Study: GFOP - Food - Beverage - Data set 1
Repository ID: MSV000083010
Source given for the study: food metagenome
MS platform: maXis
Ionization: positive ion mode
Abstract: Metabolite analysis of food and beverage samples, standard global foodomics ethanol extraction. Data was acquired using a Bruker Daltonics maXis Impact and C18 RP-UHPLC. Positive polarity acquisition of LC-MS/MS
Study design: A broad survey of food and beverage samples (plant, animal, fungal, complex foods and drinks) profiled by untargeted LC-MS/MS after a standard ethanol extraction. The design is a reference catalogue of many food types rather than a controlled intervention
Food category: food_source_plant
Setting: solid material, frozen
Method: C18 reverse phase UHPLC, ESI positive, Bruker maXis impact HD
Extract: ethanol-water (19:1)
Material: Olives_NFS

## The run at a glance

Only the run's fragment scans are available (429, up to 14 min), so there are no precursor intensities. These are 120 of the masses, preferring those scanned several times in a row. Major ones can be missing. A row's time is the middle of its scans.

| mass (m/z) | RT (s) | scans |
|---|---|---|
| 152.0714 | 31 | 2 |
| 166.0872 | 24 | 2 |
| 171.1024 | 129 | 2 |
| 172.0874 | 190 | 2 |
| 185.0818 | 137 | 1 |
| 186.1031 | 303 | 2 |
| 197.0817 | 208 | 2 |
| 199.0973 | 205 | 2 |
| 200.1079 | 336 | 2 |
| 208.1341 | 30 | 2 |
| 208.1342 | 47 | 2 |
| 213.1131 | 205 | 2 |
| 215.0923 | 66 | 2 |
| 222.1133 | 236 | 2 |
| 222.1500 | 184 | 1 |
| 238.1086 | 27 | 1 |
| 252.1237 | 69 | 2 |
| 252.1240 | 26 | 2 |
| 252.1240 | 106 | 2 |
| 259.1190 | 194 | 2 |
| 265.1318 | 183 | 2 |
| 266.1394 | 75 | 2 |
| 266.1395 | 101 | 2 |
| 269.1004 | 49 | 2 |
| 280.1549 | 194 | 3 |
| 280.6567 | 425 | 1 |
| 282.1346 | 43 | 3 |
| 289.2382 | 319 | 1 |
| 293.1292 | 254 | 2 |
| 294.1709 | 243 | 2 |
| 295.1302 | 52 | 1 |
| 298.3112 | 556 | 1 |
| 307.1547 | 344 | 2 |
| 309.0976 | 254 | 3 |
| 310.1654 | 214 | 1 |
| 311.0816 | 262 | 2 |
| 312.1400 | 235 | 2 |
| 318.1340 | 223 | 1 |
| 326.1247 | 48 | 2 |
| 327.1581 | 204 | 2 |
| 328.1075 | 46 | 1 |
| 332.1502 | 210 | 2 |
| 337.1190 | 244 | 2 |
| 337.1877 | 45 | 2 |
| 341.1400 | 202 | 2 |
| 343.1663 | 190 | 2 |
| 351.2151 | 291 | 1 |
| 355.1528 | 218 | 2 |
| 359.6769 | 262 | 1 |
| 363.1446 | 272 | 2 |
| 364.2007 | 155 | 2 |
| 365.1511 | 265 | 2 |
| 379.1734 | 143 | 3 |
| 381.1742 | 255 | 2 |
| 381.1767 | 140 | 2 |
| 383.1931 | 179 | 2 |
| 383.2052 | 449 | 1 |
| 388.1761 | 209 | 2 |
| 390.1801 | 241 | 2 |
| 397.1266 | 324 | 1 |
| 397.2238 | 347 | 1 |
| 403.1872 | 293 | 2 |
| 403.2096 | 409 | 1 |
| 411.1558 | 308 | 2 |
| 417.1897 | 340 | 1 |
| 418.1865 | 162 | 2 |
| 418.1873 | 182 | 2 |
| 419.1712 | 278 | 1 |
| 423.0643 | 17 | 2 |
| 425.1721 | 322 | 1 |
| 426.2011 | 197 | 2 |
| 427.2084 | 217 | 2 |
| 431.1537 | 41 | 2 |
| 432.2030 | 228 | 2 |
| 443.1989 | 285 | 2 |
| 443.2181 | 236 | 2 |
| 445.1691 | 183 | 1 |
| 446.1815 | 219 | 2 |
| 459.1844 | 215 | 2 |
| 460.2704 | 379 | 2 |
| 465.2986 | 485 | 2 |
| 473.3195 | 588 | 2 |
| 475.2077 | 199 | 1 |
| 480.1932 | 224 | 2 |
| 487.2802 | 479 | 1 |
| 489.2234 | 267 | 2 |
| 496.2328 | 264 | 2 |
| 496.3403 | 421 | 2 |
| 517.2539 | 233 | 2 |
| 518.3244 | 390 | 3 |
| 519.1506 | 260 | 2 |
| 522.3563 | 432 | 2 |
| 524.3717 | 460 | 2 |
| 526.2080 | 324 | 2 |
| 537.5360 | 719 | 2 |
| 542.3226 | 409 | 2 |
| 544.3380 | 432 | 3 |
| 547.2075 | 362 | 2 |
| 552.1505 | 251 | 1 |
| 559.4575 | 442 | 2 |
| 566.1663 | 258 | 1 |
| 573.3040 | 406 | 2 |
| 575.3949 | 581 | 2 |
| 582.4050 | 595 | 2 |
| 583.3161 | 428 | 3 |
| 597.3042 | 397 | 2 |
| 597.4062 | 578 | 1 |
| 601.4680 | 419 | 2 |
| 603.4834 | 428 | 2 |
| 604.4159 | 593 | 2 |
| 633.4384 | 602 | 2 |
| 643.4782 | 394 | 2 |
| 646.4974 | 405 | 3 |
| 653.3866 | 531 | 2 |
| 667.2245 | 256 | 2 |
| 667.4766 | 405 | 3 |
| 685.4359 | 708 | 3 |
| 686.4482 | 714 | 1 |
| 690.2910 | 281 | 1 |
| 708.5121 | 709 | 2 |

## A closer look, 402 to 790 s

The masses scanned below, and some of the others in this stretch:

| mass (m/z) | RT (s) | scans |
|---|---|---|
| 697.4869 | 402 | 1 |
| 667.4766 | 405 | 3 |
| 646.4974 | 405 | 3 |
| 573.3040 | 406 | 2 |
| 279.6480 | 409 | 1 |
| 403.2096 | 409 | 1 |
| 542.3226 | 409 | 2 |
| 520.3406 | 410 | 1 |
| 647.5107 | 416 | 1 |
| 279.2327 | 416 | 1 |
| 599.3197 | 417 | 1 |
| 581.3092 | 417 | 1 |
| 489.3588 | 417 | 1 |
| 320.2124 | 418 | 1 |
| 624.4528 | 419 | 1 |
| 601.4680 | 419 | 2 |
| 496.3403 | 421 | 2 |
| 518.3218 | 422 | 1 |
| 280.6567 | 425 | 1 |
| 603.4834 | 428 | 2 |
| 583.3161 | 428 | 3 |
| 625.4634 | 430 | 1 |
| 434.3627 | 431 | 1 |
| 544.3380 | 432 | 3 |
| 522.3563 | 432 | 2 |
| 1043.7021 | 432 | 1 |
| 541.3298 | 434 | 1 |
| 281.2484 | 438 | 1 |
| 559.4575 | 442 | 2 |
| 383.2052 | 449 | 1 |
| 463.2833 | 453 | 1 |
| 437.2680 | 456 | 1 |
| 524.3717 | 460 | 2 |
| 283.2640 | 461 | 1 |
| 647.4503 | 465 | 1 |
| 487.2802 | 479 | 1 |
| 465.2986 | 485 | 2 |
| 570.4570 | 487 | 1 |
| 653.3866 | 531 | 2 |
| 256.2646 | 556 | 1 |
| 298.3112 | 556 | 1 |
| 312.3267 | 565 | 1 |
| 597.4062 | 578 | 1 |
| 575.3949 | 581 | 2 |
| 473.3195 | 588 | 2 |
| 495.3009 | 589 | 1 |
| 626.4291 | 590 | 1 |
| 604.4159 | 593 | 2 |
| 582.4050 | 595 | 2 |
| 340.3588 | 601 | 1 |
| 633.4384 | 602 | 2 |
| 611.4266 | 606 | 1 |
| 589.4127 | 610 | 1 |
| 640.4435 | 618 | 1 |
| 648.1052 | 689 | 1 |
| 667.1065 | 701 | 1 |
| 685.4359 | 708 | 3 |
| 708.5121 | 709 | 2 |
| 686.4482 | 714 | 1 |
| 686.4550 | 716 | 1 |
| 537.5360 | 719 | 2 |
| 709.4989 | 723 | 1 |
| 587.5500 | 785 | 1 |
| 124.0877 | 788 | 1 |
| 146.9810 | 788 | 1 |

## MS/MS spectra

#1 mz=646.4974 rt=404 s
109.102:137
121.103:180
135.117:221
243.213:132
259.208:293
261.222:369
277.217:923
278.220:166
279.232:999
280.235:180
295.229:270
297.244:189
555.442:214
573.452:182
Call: Fragments with one fitting formula: 109.102 C8H13+. No formula scored well. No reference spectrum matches.

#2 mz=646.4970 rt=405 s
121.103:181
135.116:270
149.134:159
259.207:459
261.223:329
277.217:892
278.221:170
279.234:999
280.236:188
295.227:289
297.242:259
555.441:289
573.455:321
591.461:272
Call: Fragments with one fitting formula: 149.134 C11H17+, 121.103 C9H13+. No formula scored well. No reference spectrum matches.

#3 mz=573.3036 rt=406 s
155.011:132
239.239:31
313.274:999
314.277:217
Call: Fragment formulas: 313.274 C19H37O3+, 155.011 C3H8O5P+. Probably LPI 16:0, C25H49O12P, as [M+H]+. Estimated probability 0.90.

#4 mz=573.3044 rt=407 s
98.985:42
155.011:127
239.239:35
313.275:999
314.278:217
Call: Fragments: 313.275 C19H37O3+, 155.011 C3H8O5P+, 98.985 H4O4P+. Probably LPI 16:0, C25H49O12P, as [M+H]+. Estimated probability 0.90.

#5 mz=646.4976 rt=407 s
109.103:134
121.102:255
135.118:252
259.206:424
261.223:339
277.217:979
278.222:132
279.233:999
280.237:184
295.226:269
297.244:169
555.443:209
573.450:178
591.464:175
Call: Fragments with one fitting formula: 135.118 C10H15+, 121.102 C9H13+, 109.103 C8H13+. No formula scored well. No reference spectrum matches.

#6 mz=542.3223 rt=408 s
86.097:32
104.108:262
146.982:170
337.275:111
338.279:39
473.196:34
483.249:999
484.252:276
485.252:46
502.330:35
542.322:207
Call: Fragment formulas: 483.249 C23H41NaO7P+, 146.982 C2H5NaO4P+, 104.108 C5H14NO+. C26H50NNaO7P+; most likely C26H50NO7P as [M+Na]+. No structure assigned. Estimated probability 0.99. Class: Glycerophospholipids.

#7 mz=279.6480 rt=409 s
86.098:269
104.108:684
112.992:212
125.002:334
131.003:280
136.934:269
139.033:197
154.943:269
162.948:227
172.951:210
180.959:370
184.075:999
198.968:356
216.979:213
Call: No formula scored well. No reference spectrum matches.

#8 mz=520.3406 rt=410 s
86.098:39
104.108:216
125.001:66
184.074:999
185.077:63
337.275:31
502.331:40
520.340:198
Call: Elutes with scan 6, and together they fit one molecule, C26H50NO7P, as [M+Na]+ there and [M+H]+ here. Assigned product ions: 502.331 C26H49NO6P+, 184.074 C5H15NO4P+, 125.001 C2H6O4P+, 104.108 C5H14NO+. Level 3: LPC 18:2 | C26H50NO7P | [M+H]+.

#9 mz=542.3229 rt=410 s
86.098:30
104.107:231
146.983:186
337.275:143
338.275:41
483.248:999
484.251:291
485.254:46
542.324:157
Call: Appears at about the same time as scan 8, and together they fit one molecule, C26H50NO7P, as [M+H]+ there and [M+Na]+ here. The ion is then C26H50NNaO7P+.

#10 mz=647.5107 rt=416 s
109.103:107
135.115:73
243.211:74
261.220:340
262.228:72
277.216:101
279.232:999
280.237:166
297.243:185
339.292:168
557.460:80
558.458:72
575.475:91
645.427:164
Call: Assigned ions: 557.460 C36H61O4+, 339.292 C21H39O3+, 297.243 C18H33O3+, 279.232 C18H31O2+, 243.211 C18H27+. Tentative composition C36H71O9+. Estimated probability 0.87.
Candidates for C36H70O9 [M+H]+, with the chance of each:
- O=C(O)CCCCCCCC(O)C(O)CCCCCCCCOC(=O)CCCCCCCC(O)C(O)CCCCCCCCO: 18%
- something else: 82%

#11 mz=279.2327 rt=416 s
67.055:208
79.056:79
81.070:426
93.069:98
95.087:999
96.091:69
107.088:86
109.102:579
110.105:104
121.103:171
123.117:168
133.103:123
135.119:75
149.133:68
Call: Peaks explained: 123.117 C9H15+, 121.103 C9H13+, 109.102 C8H13+, 95.087 C7H11+, 81.070 C6H9+, 67.055 C5H7+. Probably FA 18:3, C18H30O2, as [M+H]+. Estimated probability 0.81.

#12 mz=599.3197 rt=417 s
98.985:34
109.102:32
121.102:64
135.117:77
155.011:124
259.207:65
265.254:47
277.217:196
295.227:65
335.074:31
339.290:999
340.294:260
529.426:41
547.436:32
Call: C27H52O12P+; most likely C27H51O12P as [M+H]+. No structure assigned. Estimated probability 0.95. Class: Glycerophospholipids.

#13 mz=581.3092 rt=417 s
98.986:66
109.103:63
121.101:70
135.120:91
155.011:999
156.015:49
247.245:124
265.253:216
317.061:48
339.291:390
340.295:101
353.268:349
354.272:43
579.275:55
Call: A weak lead: LPI 18:1, C27H51O12P, [M+H-H2O]+. Another ion of the same compound would help confirm this. Estimated probability 0.58.

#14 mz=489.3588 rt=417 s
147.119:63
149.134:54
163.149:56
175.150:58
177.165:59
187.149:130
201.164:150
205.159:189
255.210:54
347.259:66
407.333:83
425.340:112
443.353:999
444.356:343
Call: Precursor loses CH2O2 to 443.353. Peaks explained: 443.353 C29H47O3+, 407.333 C29H43O+, 347.259 C22H35O3+, 201.164 C15H21+, 187.149 C14H19+, 177.165 C13H21+. Tentatively Asiatic Acid, CC1CCC2(C(=O)O)CCC3(C)C(=CCC4C5(C)CC(O)C(O)C(C)(CO)C5CCC43C)C2C1C or a related isomer (C30H48O5, [M+H]+). Estimated probability 0.59. Class: Prenol lipids.
Candidates for C30H48O5 [M+H]+, with the chance of each:
- Asiatic Acid, CC1CCC2(C(=O)O)CCC3(C)C(=CCC4C5(C)CC(O)C(O)C(C)(CO)C5CCC43C)C2C1C: 27%
- bayogenin, CC1(C)CCC2(C(=O)O)CCC3(C)C(=CCC4C5(C)CC(O)C(O)C(C)(CO)C5CCC43C)C2C1: 22%
- euscaphic acid, CC1CCC2(C(=O)O)CCC3(C)C(=CCC4C5(C)CC(O)C(O)C(C)(C)C5CCC43C)C2C1(C)O: 17%
- CC1C(O)CC2(C(=O)O)CCC3(C)C(=CCC4C5(C)CC(O)C(O)C(C)(C)C5CCC43C)C2C1C: 4%
- something else: 30%

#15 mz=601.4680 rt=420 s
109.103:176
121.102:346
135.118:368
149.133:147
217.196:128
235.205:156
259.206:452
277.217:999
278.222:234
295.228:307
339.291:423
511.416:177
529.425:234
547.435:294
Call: C34H65O8+; most likely C34H64O8 as [M+H]+. No structure assigned. Estimated probability 0.91.

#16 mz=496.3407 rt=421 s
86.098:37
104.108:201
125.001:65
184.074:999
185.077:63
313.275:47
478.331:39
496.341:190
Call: Assigned ions: 184.074 C5H15NO4P+, 104.108 C5H14NO+. Level 3: LPC 16:0 | C24H50NO7P | [M+H]+.

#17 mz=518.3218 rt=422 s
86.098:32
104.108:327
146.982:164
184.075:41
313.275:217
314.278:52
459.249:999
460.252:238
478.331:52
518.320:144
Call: Comes out with scan 16, and together they fit one molecule, C24H50NO7P, as [M+H]+ there and [M+Na]+ here. The precursor loses C3H9N (trimethylamine) to 459.249. Marker ions: 104.108 choline. [M+Na]+ of C24H50NO7P. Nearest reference: LPC 16:0; the fit is partial. Compound class: lysophosphatidylcholine.

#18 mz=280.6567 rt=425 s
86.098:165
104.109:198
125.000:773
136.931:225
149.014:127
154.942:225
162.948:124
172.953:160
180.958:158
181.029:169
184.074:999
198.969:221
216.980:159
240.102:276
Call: Reads as inorganic or metal-containing ion. A better scan would help confirm this. Estimated probability 0.60.

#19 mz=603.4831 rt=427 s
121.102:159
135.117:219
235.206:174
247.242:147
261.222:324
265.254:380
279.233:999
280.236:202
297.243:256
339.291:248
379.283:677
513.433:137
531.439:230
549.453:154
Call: Precursor loses 3 H2O to 549.453. Assigned ions: 279.233 C18H31O2+, 265.254 C18H33O+. C34H67O8+; most likely C34H66O8 as [M+H]+. No structure assigned. Estimated probability 0.74.

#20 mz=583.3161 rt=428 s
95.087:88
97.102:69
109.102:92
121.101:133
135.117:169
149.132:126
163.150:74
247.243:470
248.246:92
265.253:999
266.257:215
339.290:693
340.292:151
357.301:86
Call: C27H51O11S+; most likely C27H50O11S as [M+H]+. No structure assigned. Estimated probability 0.93. Class: Glycerolipids.

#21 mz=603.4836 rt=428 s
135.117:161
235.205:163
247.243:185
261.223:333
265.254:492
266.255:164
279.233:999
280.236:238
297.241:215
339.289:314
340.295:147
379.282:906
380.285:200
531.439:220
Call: No formula scored well. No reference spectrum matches.

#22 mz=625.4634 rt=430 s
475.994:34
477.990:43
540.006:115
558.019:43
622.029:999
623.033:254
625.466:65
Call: Elutes with scan 19, and the two masses fit one molecule, C34H66O8, as [M+H]+ there and [M+Na]+ here. That would make the ion C34H66NaO8+.

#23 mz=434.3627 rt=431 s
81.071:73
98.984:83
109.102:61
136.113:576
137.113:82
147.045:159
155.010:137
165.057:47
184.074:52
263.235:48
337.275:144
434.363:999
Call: Formula candidates: C27H48NO3+, score 0.53. If right, neutral C27H47NO3, [M+H]+. If C27H48NO3+: assigned product ions: 337.275 C21H37O3+, 147.045 C9H7O2+, 136.113 C9H14N+, 81.071 C6H9+. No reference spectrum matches.

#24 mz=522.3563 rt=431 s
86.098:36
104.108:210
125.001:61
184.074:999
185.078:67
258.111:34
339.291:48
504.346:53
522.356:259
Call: Fragment formulas: 504.346 C26H51NO6P+, 184.074 C5H15NO4P+, 125.001 C2H6O4P+, 104.108 C5H14NO+. Lipid: LPC 18:1 (C26H52NO7P, [M+H]+).

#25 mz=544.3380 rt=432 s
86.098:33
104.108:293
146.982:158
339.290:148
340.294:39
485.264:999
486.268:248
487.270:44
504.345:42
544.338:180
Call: Appears at about the same time as scan 24, and together they fit one molecule, C26H52NO7P, as [M+H]+ there and [M+Na]+ here. Fragments: 485.264 C23H43NaO7P+, 146.982 C2H5NaO4P+, 104.108 C5H14NO+, 86.098 C5H12N+. [M+Na]+ of C26H52NO7P. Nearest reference: LPC 18:1; the fit is partial. Belongs to lysophosphatidylcholine.

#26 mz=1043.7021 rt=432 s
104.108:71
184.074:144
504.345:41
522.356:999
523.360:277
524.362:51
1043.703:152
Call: Elutes with scan 24, and the two masses fit one molecule, C26H52NO7P, as [M+H]+ there and [2M+H]+ here. That would make the ion C52H105N2O14P2+.

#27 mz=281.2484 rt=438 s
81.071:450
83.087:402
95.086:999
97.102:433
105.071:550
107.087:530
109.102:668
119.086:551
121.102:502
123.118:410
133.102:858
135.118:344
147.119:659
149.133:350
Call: Fragments: 147.119 C11H15+, 133.102 C10H13+, 109.102 C8H13+, 95.086 C7H11+. Ion formula C18H33O2+; adduct and structure open. Estimated probability 1.00. Class: Fatty Acyls.

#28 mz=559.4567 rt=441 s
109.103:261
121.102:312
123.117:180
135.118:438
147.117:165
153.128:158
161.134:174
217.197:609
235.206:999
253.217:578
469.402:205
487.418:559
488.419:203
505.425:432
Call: Peaks explained: 253.217 C16H29O2+, 235.206 C16H27O+, 217.197 C16H25+. C32H63O7+; most likely C32H62O7 as [M+H]+. No structure assigned. Estimated probability 0.95.
Candidates for C32H62O7 [M+H]+, with the chance of each:
- O=C(O)CCCCCCCCC(O)CCCCCCOC(=O)CCCCCCCCC(O)CCCCCCO: 17%
- O=C(O)CCCCCCCCC(CCCCCCO)OC(=O)CCCCCCCCC(O)CCCCCCO: 6%
- something else: 77%

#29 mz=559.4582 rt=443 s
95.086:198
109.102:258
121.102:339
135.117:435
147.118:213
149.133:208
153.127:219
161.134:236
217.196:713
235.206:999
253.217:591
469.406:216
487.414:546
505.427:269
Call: Precursor loses 3 H2O to 505.427. Fragment formulas: 253.217 C16H29O2+, 217.196 C16H25+, 135.117 C10H15+, 121.102 C9H13+. C32H63O7+; most likely C32H62O7 as [M+H]+. No structure assigned. Estimated probability 0.94.
Candidates for C32H62O7 [M+H]+, with the chance of each:
- O=C(O)CCCCCCCCC(O)CCCCCCOC(=O)CCCCCCCCC(O)CCCCCCO: 17%
- O=C(O)CCCCCCCCC(CCCCCCO)OC(=O)CCCCCCCCC(O)CCCCCCO: 6%
- something else: 77%

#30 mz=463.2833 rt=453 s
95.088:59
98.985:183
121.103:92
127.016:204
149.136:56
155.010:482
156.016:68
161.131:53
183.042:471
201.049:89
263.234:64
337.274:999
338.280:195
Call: C23H44O7P+; most likely C23H43O7P as [M+H]+. No structure assigned. Estimated probability 0.90. Class: Glycerophospholipids. A better scan would help confirm this.
Candidates for C23H43O7P [M+H]+, with the chance of each:
- CCCCCC=CCC=CCCCCCCCC(=O)OCC(O)COP(=O)(O)OCC: 40%
- something else: 60%

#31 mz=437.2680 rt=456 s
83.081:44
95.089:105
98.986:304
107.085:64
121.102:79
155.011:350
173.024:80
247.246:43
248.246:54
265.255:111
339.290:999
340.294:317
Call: Fragments: 339.290 C21H39O3+, 265.255 C18H33O+, 155.011 C3H8O5P+. C21H42O7P+; most likely C21H41O7P as [M+H]+. No structure assigned. Estimated probability 0.98. Class: Glycerophospholipids.

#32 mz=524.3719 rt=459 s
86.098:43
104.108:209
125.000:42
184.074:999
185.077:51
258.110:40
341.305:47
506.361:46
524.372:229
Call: lysophosphatidylcholine; LPC 18:0; C26H54NO7P; [M+H]+.

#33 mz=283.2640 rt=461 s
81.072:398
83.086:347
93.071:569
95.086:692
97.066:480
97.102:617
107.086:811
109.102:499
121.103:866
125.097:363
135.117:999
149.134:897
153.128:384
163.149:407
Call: C18H35O2+; most likely C18H34O2 as [M+H]+. No structure assigned. Estimated probability 0.85. Class: Fatty Acyls.

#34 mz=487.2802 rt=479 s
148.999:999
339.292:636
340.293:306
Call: Assigned product ions: 339.292 C21H39O3+, 148.999 C2H7NaO4P+. C23H45NaO7P+; most likely C23H45O7P as [M+Na]+. No structure assigned. Estimated probability 0.96. Class: Glycerophospholipids.
Candidates for C23H45O7P [M+Na]+, with the chance of each:
- CCCCCCCCC=CCCCCCCCC(=O)OCC(O)COP(=O)(O)OCC: 45%
- CCCCCCCCC=CCCCCCCCC(=O)OCC(O)COP(=O)(OC)OC: 25%
- something else: 30%

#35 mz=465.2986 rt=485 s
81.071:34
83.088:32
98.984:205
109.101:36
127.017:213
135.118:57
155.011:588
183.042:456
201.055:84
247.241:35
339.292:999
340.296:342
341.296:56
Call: Peaks explained: 339.292 C21H39O3+, 183.042 C5H12O5P+, 155.011 C3H8O5P+. C23H46O7P+; most likely C23H45O7P as [M+H]+. No structure assigned. Estimated probability 0.97. Class: Glycerophospholipids.
Candidates for C23H45O7P [M+H]+, with the chance of each:
- CCCCCCCCC=CCCCCCCCC(=O)OCC(O)COP(=O)(O)OCC: 48%
- CCCCCCCCC=CCCCCCCCC(=O)OCC(O)COP(=O)(OC)OC: 19%
- something else: 33%

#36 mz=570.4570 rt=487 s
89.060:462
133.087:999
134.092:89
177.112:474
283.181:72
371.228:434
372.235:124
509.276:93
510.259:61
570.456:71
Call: C29H64NO9+; most likely C29H60O9 as [M+NH4]+. No structure assigned. Estimated probability 0.78. Class: Organooxygen compounds. A better scan would help confirm this.
Candidates for C29H60O9 [M+NH4]+, with the chance of each:
- CCCCCCCCCCCCCOCCOCCOCCOCCOCCOCCOCCOCCO: 13%
- CC(C)CCCCCCCCCCOCCOCCOCCOCCOCCOCCOCCOCCO: 4%
- something else: 83%

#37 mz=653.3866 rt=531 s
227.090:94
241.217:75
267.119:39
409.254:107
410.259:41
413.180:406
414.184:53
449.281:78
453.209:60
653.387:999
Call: Fragments: 413.180 C18H30NaO9+, 267.119 C21H15+, 241.217 C15H29O2+, 227.090 C9H16NaO5+. C33H58NaO11+; most likely C33H58O11 as [M+Na]+. No structure assigned. Estimated probability 0.89. Class: Carboxylic acids and derivatives.

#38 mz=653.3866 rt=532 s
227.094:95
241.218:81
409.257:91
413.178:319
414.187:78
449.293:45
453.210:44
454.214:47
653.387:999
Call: Assigned ions: 409.257 C21H38NaO6+, 227.094 C11H15O5+. C33H58NaO11+; most likely C33H58O11 as [M+Na]+. No structure assigned. Estimated probability 0.90. Class: Carboxylic acids and derivatives.

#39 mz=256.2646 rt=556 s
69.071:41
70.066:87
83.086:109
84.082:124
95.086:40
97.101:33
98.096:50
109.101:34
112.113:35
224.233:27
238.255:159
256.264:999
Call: Ion formula C16H34NO+; adduct and structure open. Estimated probability 1.00.

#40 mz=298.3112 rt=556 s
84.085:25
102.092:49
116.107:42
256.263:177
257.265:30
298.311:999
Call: Ion formula C19H40NO+; adduct and structure open. A better scan would help confirm this.

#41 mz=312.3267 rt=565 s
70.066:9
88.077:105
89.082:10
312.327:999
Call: Fragments: 88.077 C4H10NO+, 70.066 C4H8N+. Ion formula C20H42NO+; adduct and structure open. Estimated probability 0.99.
Candidates for C20H41NO [M+H]+, with the chance of each:
- 4-hexadecylmorpholine, CCCCCCCCCCCCCCCCN1CCOCC1: 14%
- something else: 86%

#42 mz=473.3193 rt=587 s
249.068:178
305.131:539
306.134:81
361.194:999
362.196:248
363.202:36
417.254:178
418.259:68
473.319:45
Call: C29H46O3P+; most likely C29H45O3P as [M+H]+. No structure assigned. Estimated probability 0.94. Class: Benzene and substituted derivatives.
Candidates for C29H45O3P [M+H]+, with the chance of each:
- CC(C)(C)c1ccc(OP(C)(=O)Oc2ccc(C(C)(C)C)cc2C(C)(C)C)c(C(C)(C)C)c1: 25%
- bis(2,4-ditert-butylphenyl) methyl phosphite, COP(Oc1ccc(C(C)(C)C)cc1C(C)(C)C)Oc1ccc(C(C)(C)C)cc1C(C)(C)C: 14%
- Cc1cc(C(C)(C)C)c(OP(O)Oc2ccc(C(C)(C)C)cc2C(C)(C)C)c(C(C)(C)C)c1: 11%
- something else: 50%

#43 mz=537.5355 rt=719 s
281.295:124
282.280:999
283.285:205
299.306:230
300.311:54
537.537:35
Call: Tentatively N-[2-(hexadecanoylamino)ethyl]hexadecanamide, CCCCCCCCCCCCCCCC(=O)NCCNC(=O)CCCCCCCCCCCCCCC or a related isomer (C34H68N2O2, [M+H]+). A better scan would help confirm this. Estimated probability 0.61.

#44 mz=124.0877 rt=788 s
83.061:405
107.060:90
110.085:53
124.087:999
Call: Assigned product ions: 107.060 C6H7N2+, 83.061 C4H7N2+. Ion formula C6H10N3+; adduct and structure open. Estimated probability 0.92.

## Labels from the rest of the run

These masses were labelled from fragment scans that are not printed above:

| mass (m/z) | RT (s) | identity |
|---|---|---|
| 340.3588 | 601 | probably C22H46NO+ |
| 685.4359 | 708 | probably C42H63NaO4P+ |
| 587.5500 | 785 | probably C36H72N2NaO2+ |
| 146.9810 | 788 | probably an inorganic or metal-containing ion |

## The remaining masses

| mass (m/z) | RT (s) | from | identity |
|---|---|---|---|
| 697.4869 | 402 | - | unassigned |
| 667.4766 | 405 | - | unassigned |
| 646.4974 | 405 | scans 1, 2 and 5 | unassigned |
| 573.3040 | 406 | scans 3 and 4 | likely LPI 16:0, C25H49O12P [M+H]+ |
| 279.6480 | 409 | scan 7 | unassigned |
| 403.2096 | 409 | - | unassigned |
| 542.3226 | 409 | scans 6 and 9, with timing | probably [M+Na]+ of the molecule that gives 520.3406 (LPC 18:2) |
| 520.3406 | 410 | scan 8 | LPC 18:2, C26H50NO7P [M+H]+ |
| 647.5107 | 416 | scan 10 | tentatively C36H71O9+ |
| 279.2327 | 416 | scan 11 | likely FA 18:3, C18H30O2 [M+H]+ |
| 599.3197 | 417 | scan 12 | probably C27H51O12P [M+H]+ |
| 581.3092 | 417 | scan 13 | tentatively LPI 18:1, C27H51O12P [M+H-H2O]+ |
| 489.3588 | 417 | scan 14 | tentatively Asiatic Acid or an isomer, C30H48O5 [M+H]+ |
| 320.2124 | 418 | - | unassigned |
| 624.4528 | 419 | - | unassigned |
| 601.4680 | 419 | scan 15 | probably C34H64O8 [M+H]+ |
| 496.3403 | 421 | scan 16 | LPC 16:0, C24H50NO7P [M+H]+ |
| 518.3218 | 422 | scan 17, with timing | probably [M+Na]+ of the molecule that gives 496.3403 (LPC 16:0) |
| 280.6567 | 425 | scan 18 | probably an inorganic or metal-containing ion |
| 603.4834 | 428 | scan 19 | probably C34H66O8 [M+H]+ |
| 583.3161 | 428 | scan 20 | probably C27H50O11S [M+H]+ |
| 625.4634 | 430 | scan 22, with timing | probably [M+Na]+ of the molecule that gives 603.4834 (C34H66O8) |
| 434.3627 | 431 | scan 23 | unassigned |
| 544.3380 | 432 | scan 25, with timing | probably [M+Na]+ of the molecule that gives 522.3563 (LPC 18:1) |
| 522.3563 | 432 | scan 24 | LPC 18:1, C26H52NO7P [M+H]+ |
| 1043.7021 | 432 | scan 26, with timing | probably [2M+H]+ of the molecule that gives 522.3563 (LPC 18:1) |
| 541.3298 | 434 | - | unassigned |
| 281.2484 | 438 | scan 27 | C18H33O2+ |
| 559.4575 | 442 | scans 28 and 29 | probably C32H62O7 [M+H]+ |
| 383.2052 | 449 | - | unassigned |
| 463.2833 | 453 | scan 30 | probably C23H43O7P [M+H]+ |
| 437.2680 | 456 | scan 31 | probably C21H41O7P [M+H]+ |
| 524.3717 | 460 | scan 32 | LPC 18:0, C26H54NO7P [M+H]+ |
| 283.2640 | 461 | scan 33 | probably C18H34O2 [M+H]+ |
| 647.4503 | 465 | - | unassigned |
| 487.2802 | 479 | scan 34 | probably C23H45O7P [M+Na]+ |
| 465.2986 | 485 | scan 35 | probably C23H45O7P [M+H]+ |
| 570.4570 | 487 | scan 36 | probably C29H60O9 [M+NH4]+ |
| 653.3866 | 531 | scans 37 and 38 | probably C33H58O11 [M+Na]+ |
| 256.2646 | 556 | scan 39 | C16H34NO+ |
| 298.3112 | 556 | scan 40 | probably C19H40NO+ |
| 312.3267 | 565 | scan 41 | C20H42NO+ |
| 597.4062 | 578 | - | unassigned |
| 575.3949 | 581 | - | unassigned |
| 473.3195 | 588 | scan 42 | probably C29H45O3P [M+H]+ |
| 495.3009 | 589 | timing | probably [M+Na]+ of the molecule that gives 473.3195 (C29H45O3P) |
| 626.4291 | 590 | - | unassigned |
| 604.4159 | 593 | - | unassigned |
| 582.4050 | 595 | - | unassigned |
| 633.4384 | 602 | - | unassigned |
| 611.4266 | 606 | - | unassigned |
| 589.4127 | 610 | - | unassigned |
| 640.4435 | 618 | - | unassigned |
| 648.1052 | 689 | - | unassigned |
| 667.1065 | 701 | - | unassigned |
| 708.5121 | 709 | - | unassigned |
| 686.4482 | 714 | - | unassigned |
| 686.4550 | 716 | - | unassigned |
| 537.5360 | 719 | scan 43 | tentatively N-[2-(hexadecanoylamino)ethyl]hexadecanamide or an isomer, C34H68N2O2 [M+H]+, usually a lab contaminant |
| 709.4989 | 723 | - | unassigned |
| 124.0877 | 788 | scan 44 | C6H10N3+ |

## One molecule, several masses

- At 410 s, 2 masses probably come from one molecule, LPC 18:2 (C26H50NO7P): 520.3406 [M+H]+ and 542.3226 [M+Na]+.
- At 421 s, 2 masses probably come from one molecule, LPC 16:0 (C24H50NO7P): 496.3403 [M+H]+ and 518.3218 [M+Na]+.
- At 428 s, 2 masses probably come from one molecule, C34H66O8: 603.4834 [M+H]+ and 625.4634 [M+Na]+.
- At 432 s, 3 masses probably come from one molecule, LPC 18:1 (C26H52NO7P): 522.3563 [M+H]+, 544.3380 [M+Na]+ and 1043.7021 [2M+H]+.
- At 588 s, 2 masses probably come from one molecule, C29H45O3P: 473.3195 [M+H]+ and 495.3009 [M+Na]+.